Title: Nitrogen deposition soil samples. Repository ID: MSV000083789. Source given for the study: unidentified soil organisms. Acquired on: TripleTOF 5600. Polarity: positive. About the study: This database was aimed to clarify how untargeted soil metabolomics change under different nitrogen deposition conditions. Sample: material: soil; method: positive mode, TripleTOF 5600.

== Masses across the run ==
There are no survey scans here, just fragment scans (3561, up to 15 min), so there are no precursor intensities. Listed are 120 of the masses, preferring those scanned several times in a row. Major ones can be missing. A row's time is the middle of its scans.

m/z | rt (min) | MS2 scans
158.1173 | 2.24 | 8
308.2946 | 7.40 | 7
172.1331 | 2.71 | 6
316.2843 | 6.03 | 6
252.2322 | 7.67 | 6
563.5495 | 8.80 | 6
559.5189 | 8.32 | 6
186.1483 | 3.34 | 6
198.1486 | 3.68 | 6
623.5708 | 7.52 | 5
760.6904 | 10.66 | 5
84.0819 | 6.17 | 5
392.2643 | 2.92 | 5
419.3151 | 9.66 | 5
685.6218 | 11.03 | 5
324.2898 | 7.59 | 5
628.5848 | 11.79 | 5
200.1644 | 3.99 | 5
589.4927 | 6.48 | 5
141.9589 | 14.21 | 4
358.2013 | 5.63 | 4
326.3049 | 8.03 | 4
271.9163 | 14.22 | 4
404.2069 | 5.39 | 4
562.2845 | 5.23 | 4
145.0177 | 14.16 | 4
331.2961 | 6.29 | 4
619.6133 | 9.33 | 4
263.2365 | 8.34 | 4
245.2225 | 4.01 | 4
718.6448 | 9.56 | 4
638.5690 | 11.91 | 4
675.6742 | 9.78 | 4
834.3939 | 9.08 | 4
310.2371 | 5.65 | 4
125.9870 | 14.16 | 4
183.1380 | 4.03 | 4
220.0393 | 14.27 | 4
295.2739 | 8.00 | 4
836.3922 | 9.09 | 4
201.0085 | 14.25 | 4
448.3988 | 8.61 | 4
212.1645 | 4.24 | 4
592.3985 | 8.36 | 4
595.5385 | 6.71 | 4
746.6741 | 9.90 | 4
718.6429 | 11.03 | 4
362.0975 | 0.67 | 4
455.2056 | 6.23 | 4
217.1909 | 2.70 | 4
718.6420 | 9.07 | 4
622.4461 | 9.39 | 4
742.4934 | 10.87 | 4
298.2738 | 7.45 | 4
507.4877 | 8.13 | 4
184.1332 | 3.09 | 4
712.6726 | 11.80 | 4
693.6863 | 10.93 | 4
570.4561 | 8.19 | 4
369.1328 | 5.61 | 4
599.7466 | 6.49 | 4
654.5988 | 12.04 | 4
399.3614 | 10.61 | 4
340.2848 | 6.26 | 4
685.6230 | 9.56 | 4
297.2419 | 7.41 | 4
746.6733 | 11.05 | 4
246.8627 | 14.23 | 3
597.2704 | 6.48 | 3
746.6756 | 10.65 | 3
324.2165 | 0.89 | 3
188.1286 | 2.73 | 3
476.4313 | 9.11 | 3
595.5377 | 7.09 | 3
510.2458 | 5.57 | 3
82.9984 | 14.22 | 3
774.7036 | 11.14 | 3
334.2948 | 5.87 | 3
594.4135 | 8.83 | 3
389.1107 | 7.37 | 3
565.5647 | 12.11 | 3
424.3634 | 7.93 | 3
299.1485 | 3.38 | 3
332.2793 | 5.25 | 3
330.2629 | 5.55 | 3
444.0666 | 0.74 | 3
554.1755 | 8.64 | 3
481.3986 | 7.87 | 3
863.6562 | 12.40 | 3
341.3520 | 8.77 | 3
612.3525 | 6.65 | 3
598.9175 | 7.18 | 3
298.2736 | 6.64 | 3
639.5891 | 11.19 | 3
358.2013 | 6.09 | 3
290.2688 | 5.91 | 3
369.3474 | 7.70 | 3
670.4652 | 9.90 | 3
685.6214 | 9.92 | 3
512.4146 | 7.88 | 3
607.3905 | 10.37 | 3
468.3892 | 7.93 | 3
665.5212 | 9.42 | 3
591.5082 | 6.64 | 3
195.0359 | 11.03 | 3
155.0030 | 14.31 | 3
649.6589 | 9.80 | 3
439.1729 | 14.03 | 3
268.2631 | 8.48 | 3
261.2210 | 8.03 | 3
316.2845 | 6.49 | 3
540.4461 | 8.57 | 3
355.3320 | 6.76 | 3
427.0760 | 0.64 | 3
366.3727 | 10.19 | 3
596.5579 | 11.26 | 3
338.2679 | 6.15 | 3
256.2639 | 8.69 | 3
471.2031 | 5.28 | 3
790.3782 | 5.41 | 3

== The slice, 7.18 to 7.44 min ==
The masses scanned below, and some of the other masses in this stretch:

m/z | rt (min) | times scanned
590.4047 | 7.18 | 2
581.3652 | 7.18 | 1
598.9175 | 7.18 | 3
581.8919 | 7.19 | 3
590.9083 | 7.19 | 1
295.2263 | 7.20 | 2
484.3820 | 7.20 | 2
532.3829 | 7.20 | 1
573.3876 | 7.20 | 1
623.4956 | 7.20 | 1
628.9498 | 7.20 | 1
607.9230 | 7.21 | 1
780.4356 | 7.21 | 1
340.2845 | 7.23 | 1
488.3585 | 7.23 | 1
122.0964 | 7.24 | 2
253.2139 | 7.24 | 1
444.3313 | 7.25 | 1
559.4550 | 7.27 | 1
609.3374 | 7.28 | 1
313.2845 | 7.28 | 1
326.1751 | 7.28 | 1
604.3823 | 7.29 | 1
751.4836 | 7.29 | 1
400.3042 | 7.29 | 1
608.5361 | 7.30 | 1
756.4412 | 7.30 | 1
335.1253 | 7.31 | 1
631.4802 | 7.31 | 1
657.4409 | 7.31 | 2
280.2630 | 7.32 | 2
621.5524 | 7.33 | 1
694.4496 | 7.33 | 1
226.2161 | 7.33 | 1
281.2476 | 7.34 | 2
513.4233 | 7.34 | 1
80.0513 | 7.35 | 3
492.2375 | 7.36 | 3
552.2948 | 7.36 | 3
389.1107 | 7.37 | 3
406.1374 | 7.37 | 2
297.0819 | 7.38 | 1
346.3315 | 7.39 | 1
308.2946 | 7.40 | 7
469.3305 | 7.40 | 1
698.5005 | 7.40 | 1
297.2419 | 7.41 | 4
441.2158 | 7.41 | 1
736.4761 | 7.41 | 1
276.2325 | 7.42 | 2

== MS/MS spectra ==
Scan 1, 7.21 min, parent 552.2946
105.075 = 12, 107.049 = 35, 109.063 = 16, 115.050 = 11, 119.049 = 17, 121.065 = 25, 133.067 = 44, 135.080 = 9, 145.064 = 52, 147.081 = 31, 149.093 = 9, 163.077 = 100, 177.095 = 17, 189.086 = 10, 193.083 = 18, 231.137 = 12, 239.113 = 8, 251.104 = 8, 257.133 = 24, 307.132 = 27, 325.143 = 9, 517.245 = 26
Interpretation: Ion formula probably C32H42NO7+. This scan alone may not settle the call. (p = 0.79).
Fragment ions: m/z 107.049 C7H7O+; m/z 119.049 C8H7O+; m/z 121.065 C8H9O+; m/z 133.067 C9H9O+; m/z 135.080 C9H11O+; m/z 145.064 C10H9O+; m/z 147.081 C10H11O+; m/z 163.077 C10H11O2+; m/z 231.137 C15H19O2+; m/z 239.113 C9H19O7+; m/z 257.133 C20H17+; m/z 307.132 C20H19O3+; m/z 325.143 C20H21O4+

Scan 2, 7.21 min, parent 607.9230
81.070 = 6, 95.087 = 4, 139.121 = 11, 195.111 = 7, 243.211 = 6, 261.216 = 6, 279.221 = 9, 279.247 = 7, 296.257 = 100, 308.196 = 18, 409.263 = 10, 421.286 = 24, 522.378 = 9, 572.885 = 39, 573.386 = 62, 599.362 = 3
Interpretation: Neutral losses: H2O + NH3 to 572.885. Fragments with one fitting formula: 81.070 C6H9+.

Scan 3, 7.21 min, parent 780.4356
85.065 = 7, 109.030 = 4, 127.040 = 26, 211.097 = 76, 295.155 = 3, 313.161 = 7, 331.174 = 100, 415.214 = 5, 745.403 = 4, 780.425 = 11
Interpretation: Ion C37H66NO16+, likely [M+NH4]+ of C37H62O16; structure open. (p = 0.99). Class: Saccharolipids.
Fragment ions: m/z 85.065 C5H9O+; m/z 127.040 C6H7O3+; m/z 211.097 C11H15O4+; m/z 313.161 C23H21O+; m/z 331.174 C16H27O7+; m/z 745.403 C37H61O15+ (loss of H2O + NH3)
Chance of each structure for C37H62O16 [M+NH4]+: CC(C)CC(=O)OC1C(CO)OC(OC2(CO)OC(CO)C(OC(=O)CC(C)C)C2OC(=O)CC(C)C)C(OC(=O)CC(C)C)C1OC(=O)CC(C)C, p=0.28; CC(C)CC(=O)OCC1OC(COC(=O)CC(C)C)(OC2OC(CO)C(OC(=O)CC(C)C)C(OC(=O)CC(C)C)C2OC(=O)CC(C)C)C(O)C1O, p=0.09; CC(C)CC(=O)OCC1OC(CO)(OC2OC(CO)C(OC(=O)CC(C)C)C(O)C2OC(=O)CC(C)C)C(OC(=O)CC(C)C)C1OC(=O)CC(C)C, p=0.05; CC(C)CC(=O)OCC1OC(OC2(CO)OC(COC(=O)CC(C)C)C(OC(=O)CC(C)C)C2OC(=O)CC(C)C)C(OC(=O)CC(C)C)C(O)C1O, p=0.04; none of these, p=0.54

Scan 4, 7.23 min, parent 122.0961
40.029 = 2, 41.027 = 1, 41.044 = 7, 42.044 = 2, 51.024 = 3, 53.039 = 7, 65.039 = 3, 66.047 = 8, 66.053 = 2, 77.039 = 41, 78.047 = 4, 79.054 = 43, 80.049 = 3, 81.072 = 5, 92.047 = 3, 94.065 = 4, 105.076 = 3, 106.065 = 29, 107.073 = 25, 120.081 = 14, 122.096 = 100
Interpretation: Ion C8H12N+, likely [M+H]+ of C8H11N; structure open. (p = 0.85).
Fragment ions: m/z 51.024 C4H3+ (loss of C4H9N); m/z 53.039 C4H5+ (loss of C4H7N); m/z 65.039 C5H5+ (loss of C3H7N); m/z 77.039 C6H5+ (loss of C2H7N); m/z 79.054 C6H7+ (loss of C2H5N); m/z 80.049 C5H6N+ (loss of C3H6); m/z 94.065 C6H8N+ (loss of C2H4); m/z 106.065 C7H8N+ (loss of CH4); m/z 122.096 C8H12N+ (precursor)
Chance of each structure for C8H11N [M+H]+: 2,4,6-Trimethylpyridine, Cc1cc(C)nc(C)c1, p=0.10; 3,5-Xylidine, Cc1cc(C)cc(N)c1, p=0.04; 2,3-Xylidine, Cc1cccc(N)c1C, p=0.03; 2,4-Dimethylaniline, Cc1ccc(N)c(C)c1, p=0.03; none of these, p=0.80

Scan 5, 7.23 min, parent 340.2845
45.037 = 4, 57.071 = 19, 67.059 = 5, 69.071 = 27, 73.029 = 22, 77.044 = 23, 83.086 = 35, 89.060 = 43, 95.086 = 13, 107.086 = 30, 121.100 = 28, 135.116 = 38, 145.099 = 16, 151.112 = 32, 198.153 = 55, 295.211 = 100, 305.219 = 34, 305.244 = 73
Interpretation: Ion formula probably C20H38NO3+.

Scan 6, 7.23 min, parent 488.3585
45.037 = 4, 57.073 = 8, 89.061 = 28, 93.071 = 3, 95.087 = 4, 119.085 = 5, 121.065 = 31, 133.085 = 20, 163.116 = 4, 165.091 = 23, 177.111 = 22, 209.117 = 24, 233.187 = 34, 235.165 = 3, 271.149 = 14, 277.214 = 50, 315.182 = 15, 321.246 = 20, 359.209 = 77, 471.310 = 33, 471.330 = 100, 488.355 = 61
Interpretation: Likely CC(C)(C)CC(C)(C)c1ccc(OCCOCCOCCOCCOCCOCCO)cc1 (C26H46O7, [M+NH4]+). (p = 0.76). Class: Benzene and substituted derivatives.
Fragment ions: m/z 119.085 C9H11+; m/z 121.065 C8H9O+; m/z 165.091 C10H13O2+; m/z 209.117 C12H17O3+; m/z 233.187 C16H25O+; m/z 315.182 C16H27O6+ (loss of C10H23NO); m/z 359.209 C18H31O7+ (loss of C8H19N); m/z 471.330 C26H47O7+ (loss of NH3); m/z 488.355 C26H50NO7+ (precursor)
Chance of each structure for C26H46O7 [M+NH4]+: CC(C)(C)CC(C)(C)c1ccc(OCCOCCOCCOCCOCCOCCO)cc1, p=0.76; none of these, p=0.24

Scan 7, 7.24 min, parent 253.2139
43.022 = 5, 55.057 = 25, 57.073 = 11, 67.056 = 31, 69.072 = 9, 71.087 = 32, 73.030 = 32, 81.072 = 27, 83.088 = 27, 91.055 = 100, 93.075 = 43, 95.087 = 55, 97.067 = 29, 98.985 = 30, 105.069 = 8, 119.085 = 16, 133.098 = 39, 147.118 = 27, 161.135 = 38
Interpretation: Ion formula C16H29O2+; adduct and structure open. This scan alone may not settle the call. Some main peaks are unassigned, so the spectrum may be mixed.

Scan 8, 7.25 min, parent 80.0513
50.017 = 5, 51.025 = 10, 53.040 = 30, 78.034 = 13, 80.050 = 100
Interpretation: Neutral losses: HCN to 53.040. Fragments with one fitting formula: 53.040 C4H5+.

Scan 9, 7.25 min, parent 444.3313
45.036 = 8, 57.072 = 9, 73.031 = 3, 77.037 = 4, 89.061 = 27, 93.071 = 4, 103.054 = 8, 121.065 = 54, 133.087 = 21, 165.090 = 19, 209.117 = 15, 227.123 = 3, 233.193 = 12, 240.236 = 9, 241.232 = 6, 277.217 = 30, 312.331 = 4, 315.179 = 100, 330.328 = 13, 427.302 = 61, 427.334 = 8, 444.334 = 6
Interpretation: Likely CC(C)(C)CC(C)(C)c1ccc(OCCOCCOCCOCCOCCO)cc1 (C24H42O6, [M+NH4]+). (p = 0.71). Class: Benzene and substituted derivatives.
Fragment ions: m/z 103.054 C8H7+; m/z 121.065 C8H9O+; m/z 165.090 C10H13O2+; m/z 209.117 C12H17O3+; m/z 315.179 C16H27O6+ (loss of C8H19N); m/z 427.302 C24H43O6+ (loss of NH3); m/z 444.334 C24H46NO6+ (precursor)
Chance of each structure for C24H42O6 [M+NH4]+: CC(C)(C)CC(C)(C)c1ccc(OCCOCCOCCOCCOCCO)cc1, p=0.71; CCCCCC(C)(C)c1ccc(OCCOCCOCCOCCOCCO)cc1, p=0.05; none of these, p=0.24

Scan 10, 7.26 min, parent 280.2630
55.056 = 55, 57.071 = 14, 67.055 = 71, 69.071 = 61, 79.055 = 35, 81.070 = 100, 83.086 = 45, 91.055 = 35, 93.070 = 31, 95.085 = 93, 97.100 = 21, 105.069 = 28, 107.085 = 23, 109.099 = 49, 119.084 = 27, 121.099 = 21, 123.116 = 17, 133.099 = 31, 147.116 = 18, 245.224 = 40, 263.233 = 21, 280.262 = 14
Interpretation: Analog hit: FA 18:1 amide | [M+H]+ | delta -2.0157 | -H2. Ion C18H34NO+, neutral C18H33NO. Likely change: two fewer hydrogens (one more ring or double bond). The link is tentative.
Fragment ions: m/z 57.071 C4H9+; m/z 67.055 C5H7+; m/z 69.071 C5H9+; m/z 79.055 C6H7+; m/z 81.070 C6H9+ (loss of C12H25NO); m/z 83.086 C6H11+ (loss of C12H23NO); m/z 91.055 C7H7+; m/z 93.070 C7H9+ (loss of C11H25NO); m/z 95.085 C7H11+ (loss of C11H23NO); m/z 97.100 C7H13+ (loss of C11H21NO); m/z 105.069 C8H9+; m/z 107.085 C8H11+ (loss of C10H23NO); m/z 109.099 C8H13+ (loss of C10H21NO); m/z 119.084 C9H11+; m/z 123.116 C9H15+ (loss of C9H19NO); m/z 147.116 C11H15+; m/z 245.224 C18H29+ (loss of H2O + NH3); m/z 280.262 C18H34NO+ (precursor)

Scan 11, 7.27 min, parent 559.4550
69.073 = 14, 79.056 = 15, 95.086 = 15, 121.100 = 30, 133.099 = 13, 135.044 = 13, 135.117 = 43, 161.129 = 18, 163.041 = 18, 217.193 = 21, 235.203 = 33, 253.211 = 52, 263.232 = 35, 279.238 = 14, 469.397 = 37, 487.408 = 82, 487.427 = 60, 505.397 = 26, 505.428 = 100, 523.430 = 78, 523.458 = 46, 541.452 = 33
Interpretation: Ion formula C32H63O7+; adduct and structure open. This scan alone may not settle the call.

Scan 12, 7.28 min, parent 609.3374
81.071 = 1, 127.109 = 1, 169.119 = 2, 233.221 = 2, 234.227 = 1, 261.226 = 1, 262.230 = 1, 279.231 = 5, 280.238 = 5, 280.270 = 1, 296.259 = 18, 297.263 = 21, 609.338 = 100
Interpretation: Ion formula C34H50NaO8+; adduct and structure open. Another ion of the same compound would help confirm this.

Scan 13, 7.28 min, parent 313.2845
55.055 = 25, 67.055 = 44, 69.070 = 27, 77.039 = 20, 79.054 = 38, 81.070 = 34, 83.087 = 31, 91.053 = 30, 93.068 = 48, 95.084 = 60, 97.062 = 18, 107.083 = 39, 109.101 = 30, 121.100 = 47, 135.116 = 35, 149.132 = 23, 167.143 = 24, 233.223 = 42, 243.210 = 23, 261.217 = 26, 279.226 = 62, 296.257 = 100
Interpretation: Neutral losses: NH3 to 296.257. Fragments with one fitting formula: 83.087 C6H11+, 69.070 C5H9+, 67.055 C5H7+, 55.055 C4H7+.

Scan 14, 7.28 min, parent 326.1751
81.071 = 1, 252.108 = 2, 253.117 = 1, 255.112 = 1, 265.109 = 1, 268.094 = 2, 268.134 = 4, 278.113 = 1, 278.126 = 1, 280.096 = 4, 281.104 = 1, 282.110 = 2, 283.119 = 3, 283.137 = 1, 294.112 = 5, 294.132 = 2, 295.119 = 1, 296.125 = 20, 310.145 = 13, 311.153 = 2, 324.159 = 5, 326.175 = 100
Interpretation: Ion C20H24NO3+, likely [M+H]+ of C20H23NO3; structure open. (p = 0.73).
Fragment ions: m/z 81.071 C6H9+; m/z 268.094 C16H14NO3+ (loss of C4H10); m/z 268.134 C17H18NO2+ (loss of C3H6O); m/z 282.110 C17H16NO3+ (loss of C3H8); m/z 296.125 C18H18NO3+ (loss of C2H6); m/z 310.145 C19H20NO3+ (loss of CH4); m/z 326.175 C20H24NO3+ (precursor)

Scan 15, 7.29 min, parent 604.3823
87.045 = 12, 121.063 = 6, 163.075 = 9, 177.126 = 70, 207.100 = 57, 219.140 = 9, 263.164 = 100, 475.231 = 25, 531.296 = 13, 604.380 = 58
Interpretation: [M+NH4]+ of C34H50O8: Cc1cc(CCC(=O)OCCOCCOCCOC(=O)CCc2cc(C)c(O)c(C(C)(C)C)c2)cc(C(C)(C)C)c1O, or an isomer much like it. (p = 0.96). Class: Benzene and substituted derivatives.
Fragment ions: m/z 87.045 C4H7O2+; m/z 163.075 C10H11O2+; m/z 177.126 C12H17O+; m/z 207.100 C12H15O3+; m/z 219.140 C14H19O2+; m/z 263.164 C16H23O3+; m/z 475.231 C26H35O8+ (loss of C8H19N); m/z 531.296 C30H43O8+ (loss of C4H11N); m/z 604.380 C34H54NO8+ (precursor)
Chance of each structure for C34H50O8 [M+NH4]+: Cc1cc(CCC(=O)OCCOCCOCCOC(=O)CCc2cc(C)c(O)c(C(C)(C)C)c2)cc(C(C)(C)C)c1O, p=0.40; Cc1cc(O)c(C(C)(C)C)cc1CCC(=O)OCCOCCOCCOC(=O)CCc1cc(C(C)(C)C)c(O)cc1C, p=0.05; none of these, p=0.55

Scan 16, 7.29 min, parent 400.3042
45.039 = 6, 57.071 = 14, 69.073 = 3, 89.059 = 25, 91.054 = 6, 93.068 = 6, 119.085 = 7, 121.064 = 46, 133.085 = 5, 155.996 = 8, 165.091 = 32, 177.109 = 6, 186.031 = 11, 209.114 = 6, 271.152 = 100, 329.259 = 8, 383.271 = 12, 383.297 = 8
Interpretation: Likely Triton X-45(n=4), CC(C)(C)CC(C)(C)c1ccc(OCCOCCOCCOCCO)cc1 (C22H38O5, [M+NH4]+). (p = 0.78). Class: Benzene and substituted derivatives.
Fragment ions: m/z 57.071 C4H9+; m/z 91.054 C7H7+; m/z 93.068 C7H9+; m/z 119.085 C9H11+; m/z 121.064 C8H9O+; m/z 165.091 C10H13O2+; m/z 271.152 C14H23O5+ (loss of C8H19N)
Chance of each structure for C22H38O5 [M+NH4]+: Triton X-45(n=4), CC(C)(C)CC(C)(C)c1ccc(OCCOCCOCCOCCO)cc1, p=0.78; none of these, p=0.22

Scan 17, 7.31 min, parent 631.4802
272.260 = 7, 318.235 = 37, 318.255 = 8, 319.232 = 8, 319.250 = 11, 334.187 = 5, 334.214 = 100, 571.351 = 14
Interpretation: Tentative formulas, best first: C34H68N2O6P+ 0.14.

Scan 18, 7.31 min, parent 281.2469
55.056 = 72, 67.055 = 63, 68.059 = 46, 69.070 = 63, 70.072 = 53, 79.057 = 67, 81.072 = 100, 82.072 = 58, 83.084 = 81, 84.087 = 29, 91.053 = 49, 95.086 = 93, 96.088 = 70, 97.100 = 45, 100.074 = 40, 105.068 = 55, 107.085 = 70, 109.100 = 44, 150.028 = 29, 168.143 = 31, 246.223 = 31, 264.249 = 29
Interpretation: Ion formula C18H33O2+; adduct and structure open. Some main peaks are unassigned, so the spectrum may be mixed.

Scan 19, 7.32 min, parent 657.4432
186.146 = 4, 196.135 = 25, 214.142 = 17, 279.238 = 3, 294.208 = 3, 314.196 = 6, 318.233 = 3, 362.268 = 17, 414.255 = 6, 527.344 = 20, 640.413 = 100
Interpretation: Tentatively Enniatin B, CC(C)C1OC(=O)C(C(C)C)N(C)C(=O)C(C(C)C)OC(=O)C(C(C)C)N(C)C(=O)C(C(C)C)OC(=O)C(C(C)C)N(C)C1=O (C33H57N3O9, [M+NH4]+). (p = 0.54). Class: Peptidomimetics.
Fragment ions: m/z 196.135 C11H18NO2+; m/z 314.196 C16H28NO5+; m/z 640.413 C33H58N3O9+ (loss of NH3)
Chance of each structure for C33H57N3O9 [M+NH4]+: Enniatin B, CC(C)C1OC(=O)C(C(C)C)N(C)C(=O)C(C(C)C)OC(=O)C(C(C)C)N(C)C(=O)C(C(C)C)OC(=O)C(C(C)C)N(C)C1=O, p=0.54; CCCC1OC(=O)C(C(C)C)N(C)C(=O)C(CCC)OC(=O)C(C(C)C)N(C)C(=O)C(CCC)OC(=O)C(C(C)C)N(C)C1=O, p=0.04; none of these, p=0.42

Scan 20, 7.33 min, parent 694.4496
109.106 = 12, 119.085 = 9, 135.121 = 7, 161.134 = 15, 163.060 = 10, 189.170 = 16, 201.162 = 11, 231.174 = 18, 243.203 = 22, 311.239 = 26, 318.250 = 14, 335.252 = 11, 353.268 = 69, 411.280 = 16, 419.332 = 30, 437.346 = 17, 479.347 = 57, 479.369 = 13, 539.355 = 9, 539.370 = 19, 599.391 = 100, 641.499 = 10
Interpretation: Not annotated.

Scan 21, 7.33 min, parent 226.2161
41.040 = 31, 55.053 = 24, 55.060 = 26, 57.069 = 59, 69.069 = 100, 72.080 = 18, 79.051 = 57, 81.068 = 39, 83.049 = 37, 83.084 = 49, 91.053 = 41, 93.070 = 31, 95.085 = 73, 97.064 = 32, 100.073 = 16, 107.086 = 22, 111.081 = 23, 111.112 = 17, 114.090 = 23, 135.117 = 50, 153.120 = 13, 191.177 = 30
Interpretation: Ion C14H28NO+, likely [M+H]+ of C14H27NO; structure open. (p = 0.76).
Fragment ions: m/z 41.040 C3H5+ (loss of C11H23NO); m/z 55.053 C4H7+ (loss of C10H21NO); m/z 57.069 C4H9+ (loss of C10H19NO); m/z 69.069 C5H9+ (loss of C9H19NO); m/z 72.080 C4H10N+ (loss of C10H18O); m/z 81.068 C6H9+ (loss of C8H19NO); m/z 83.049 C5H7O+ (loss of C9H21N); m/z 83.084 C6H11+ (loss of C8H17NO); m/z 91.053 C7H7+; m/z 93.070 C7H9+; m/z 95.085 C7H11+ (loss of C7H17NO); m/z 97.064 C6H9O+ (loss of C8H19N); m/z 107.086 C8H11+; m/z 111.081 C7H11O+ (loss of C7H17N); m/z 114.090 C6H12NO+ (loss of C8H16)

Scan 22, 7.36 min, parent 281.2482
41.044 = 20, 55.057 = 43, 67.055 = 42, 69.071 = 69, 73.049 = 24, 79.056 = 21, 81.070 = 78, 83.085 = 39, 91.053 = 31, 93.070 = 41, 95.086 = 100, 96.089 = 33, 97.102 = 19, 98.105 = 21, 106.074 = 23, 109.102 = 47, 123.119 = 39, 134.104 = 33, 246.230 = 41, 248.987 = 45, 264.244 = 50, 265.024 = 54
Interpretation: Ion formula C18H33O2+; adduct and structure open.

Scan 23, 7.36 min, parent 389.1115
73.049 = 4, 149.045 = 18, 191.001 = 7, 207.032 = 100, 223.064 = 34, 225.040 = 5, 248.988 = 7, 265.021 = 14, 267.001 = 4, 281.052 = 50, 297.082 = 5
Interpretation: Reads as siloxane background ion. (p = 0.95)

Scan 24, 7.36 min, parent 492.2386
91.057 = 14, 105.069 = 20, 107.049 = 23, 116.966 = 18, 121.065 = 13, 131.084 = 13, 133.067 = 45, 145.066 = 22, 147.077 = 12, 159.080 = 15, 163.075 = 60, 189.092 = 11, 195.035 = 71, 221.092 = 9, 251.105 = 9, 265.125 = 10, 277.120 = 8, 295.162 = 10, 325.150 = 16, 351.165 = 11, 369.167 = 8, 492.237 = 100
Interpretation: Ion formula C29H34NO6+; adduct and structure open. (p = 0.99).
Fragment ions: m/z 105.069 C8H9+; m/z 107.049 C7H7O+; m/z 121.065 C8H9O+; m/z 131.084 C10H11+; m/z 145.066 C10H9O+; m/z 159.080 C11H11O+; m/z 163.075 C10H11O2+; m/z 189.092 C12H13O2+; m/z 251.105 C17H15O2+; m/z 277.120 C19H17O2+; m/z 369.167 C22H25O5+ (loss of C7H9NO); m/z 492.237 C29H34NO6+ (precursor)

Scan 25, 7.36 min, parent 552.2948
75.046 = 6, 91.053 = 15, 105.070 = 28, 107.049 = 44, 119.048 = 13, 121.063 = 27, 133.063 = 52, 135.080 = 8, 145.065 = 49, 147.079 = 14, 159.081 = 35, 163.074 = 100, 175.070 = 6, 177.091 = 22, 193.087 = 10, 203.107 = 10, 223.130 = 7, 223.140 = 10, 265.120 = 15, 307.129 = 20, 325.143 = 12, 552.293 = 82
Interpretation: Ion formula probably C32H42NO7+. This scan alone may not settle the call. (p = 0.76).
Fragment ions: m/z 75.046 C3H7O2+; m/z 91.053 C7H7+; m/z 105.070 C8H9+; m/z 107.049 C7H7O+; m/z 119.048 C8H7O+; m/z 133.063 C9H9O+; m/z 135.080 C9H11O+; m/z 145.065 C10H9O+; m/z 147.079 C10H11O+; m/z 159.081 C11H11O+; m/z 177.091 C11H13O2+; m/z 193.087 C11H13O3+; m/z 203.107 C13H15O2+; m/z 265.120 C18H17O2+; m/z 325.143 C20H21O4+; m/z 552.293 C32H42NO7+ (precursor)

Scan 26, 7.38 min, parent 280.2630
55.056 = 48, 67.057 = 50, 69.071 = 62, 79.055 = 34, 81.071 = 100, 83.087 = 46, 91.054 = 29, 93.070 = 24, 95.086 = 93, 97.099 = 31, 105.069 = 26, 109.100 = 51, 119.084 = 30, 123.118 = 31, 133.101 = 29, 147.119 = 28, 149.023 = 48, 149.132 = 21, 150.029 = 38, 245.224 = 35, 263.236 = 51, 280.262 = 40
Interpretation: A weak lead: FA 18:2 amide, C18H33NO, [M+H]+. (p = 0.65).
Fragment ions: m/z 69.071 C5H9+; m/z 79.055 C6H7+; m/z 81.071 C6H9+ (loss of C12H25NO); m/z 83.087 C6H11+ (loss of C12H23NO); m/z 91.054 C7H7+; m/z 93.070 C7H9+ (loss of C11H25NO); m/z 95.086 C7H11+ (loss of C11H23NO); m/z 105.069 C8H9+; m/z 109.100 C8H13+ (loss of C10H21NO); m/z 119.084 C9H11+; m/z 123.118 C9H15+ (loss of C9H19NO); m/z 133.101 C10H13+; m/z 149.132 C11H17+ (loss of C7H17NO); m/z 245.224 C18H29+ (loss of H2O + NH3); m/z 263.236 C18H31O+ (loss of NH3); m/z 280.262 C18H34NO+ (precursor)

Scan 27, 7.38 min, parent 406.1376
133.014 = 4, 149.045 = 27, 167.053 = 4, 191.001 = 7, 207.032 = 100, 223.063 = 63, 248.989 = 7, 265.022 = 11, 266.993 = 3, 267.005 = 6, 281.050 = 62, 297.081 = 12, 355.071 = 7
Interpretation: Reads as siloxane background ion. (p = 0.95)

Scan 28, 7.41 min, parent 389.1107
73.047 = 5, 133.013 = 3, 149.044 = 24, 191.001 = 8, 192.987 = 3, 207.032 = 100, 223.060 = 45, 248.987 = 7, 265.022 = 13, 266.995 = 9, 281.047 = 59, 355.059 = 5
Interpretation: Reads as siloxane background ion. (p = 0.95)

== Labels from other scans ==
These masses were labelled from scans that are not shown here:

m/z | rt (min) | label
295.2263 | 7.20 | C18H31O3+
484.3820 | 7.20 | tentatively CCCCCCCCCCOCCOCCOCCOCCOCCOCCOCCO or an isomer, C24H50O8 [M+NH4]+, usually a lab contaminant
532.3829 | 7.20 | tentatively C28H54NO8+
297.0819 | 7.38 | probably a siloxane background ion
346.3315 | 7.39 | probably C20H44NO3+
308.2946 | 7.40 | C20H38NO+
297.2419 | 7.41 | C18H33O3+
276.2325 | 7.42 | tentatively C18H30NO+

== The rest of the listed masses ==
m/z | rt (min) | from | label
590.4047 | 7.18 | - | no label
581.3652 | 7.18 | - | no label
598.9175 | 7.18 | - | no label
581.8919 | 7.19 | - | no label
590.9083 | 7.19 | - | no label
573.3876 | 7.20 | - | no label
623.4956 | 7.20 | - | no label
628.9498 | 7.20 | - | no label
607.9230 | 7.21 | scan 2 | no label
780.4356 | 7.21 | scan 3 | probably C37H62O16 [M+NH4]+
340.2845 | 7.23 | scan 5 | tentatively C20H38NO3+
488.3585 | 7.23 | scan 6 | likely CC(C)(C)CC(C)(C)c1ccc(OCCOCCOCCOCCOCCOCCO)cc1, C26H46O7 [M+NH4]+, usually a lab contaminant
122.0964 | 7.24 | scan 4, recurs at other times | probably C8H11N [M+H]+ (perhaps background, or a peak's tail)
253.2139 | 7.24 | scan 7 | probably C16H29O2+ (the spectrum may be mixed)
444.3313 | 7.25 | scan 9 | likely CC(C)(C)CC(C)(C)c1ccc(OCCOCCOCCOCCOCCO)cc1, C24H42O6 [M+NH4]+, usually a lab contaminant
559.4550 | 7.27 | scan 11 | probably C32H63O7+
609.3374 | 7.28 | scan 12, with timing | probably [M+Na]+ of the molecule that gives 604.3823 (C34H50O8), usually a lab contaminant
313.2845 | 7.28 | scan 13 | no label
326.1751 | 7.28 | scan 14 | probably C20H23NO3 [M+H]+
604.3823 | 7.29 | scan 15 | Cc1cc(CCC(=O)OCCOCCOCCOC(=O)CCc2cc(C)c(O)c(C(C)(C)C)c2)cc(C(C)(C)C)c1O or an isomer, C34H50O8 [M+NH4]+, usually a lab contaminant
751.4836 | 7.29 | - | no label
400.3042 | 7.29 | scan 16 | likely Triton X-45(n=4), C22H38O5 [M+NH4]+, usually a lab contaminant
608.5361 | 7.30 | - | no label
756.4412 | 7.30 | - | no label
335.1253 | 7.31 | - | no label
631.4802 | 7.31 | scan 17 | no label
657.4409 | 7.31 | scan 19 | tentatively Enniatin B, C33H57N3O9 [M+NH4]+
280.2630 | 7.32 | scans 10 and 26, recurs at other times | tentatively FA 18:2 amide, C18H33NO [M+H]+ (perhaps background, or a peak's tail)
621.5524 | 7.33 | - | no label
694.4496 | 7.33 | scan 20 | no label
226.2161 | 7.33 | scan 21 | probably C14H27NO [M+H]+
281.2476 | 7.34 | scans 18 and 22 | probably C18H33O2+ (the spectrum may be mixed)
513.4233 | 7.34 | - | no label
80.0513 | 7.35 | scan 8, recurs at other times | no label (perhaps background, or a peak's tail)
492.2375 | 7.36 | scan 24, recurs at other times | C29H34NO6+ (perhaps background, or a peak's tail)
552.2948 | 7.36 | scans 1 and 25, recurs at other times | tentatively C32H42NO7+ (perhaps background, or a peak's tail)
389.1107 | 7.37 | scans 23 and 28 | probably a siloxane background ion
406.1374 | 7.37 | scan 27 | probably a siloxane background ion
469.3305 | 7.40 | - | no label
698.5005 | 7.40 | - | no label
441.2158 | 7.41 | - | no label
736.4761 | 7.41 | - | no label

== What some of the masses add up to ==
- At 7.29 min, 2 masses probably come from one molecule, Cc1cc(CCC(=O)OCCOCCOCCOC(=O)CCc2cc(C)c(O)c(C(C)(C)C)c2)cc(C(C)(C)C)c1O or an isomer (C34H50O8), usually a lab contaminant: 604.3823 [M+NH4]+ and 609.3374 [M+Na]+.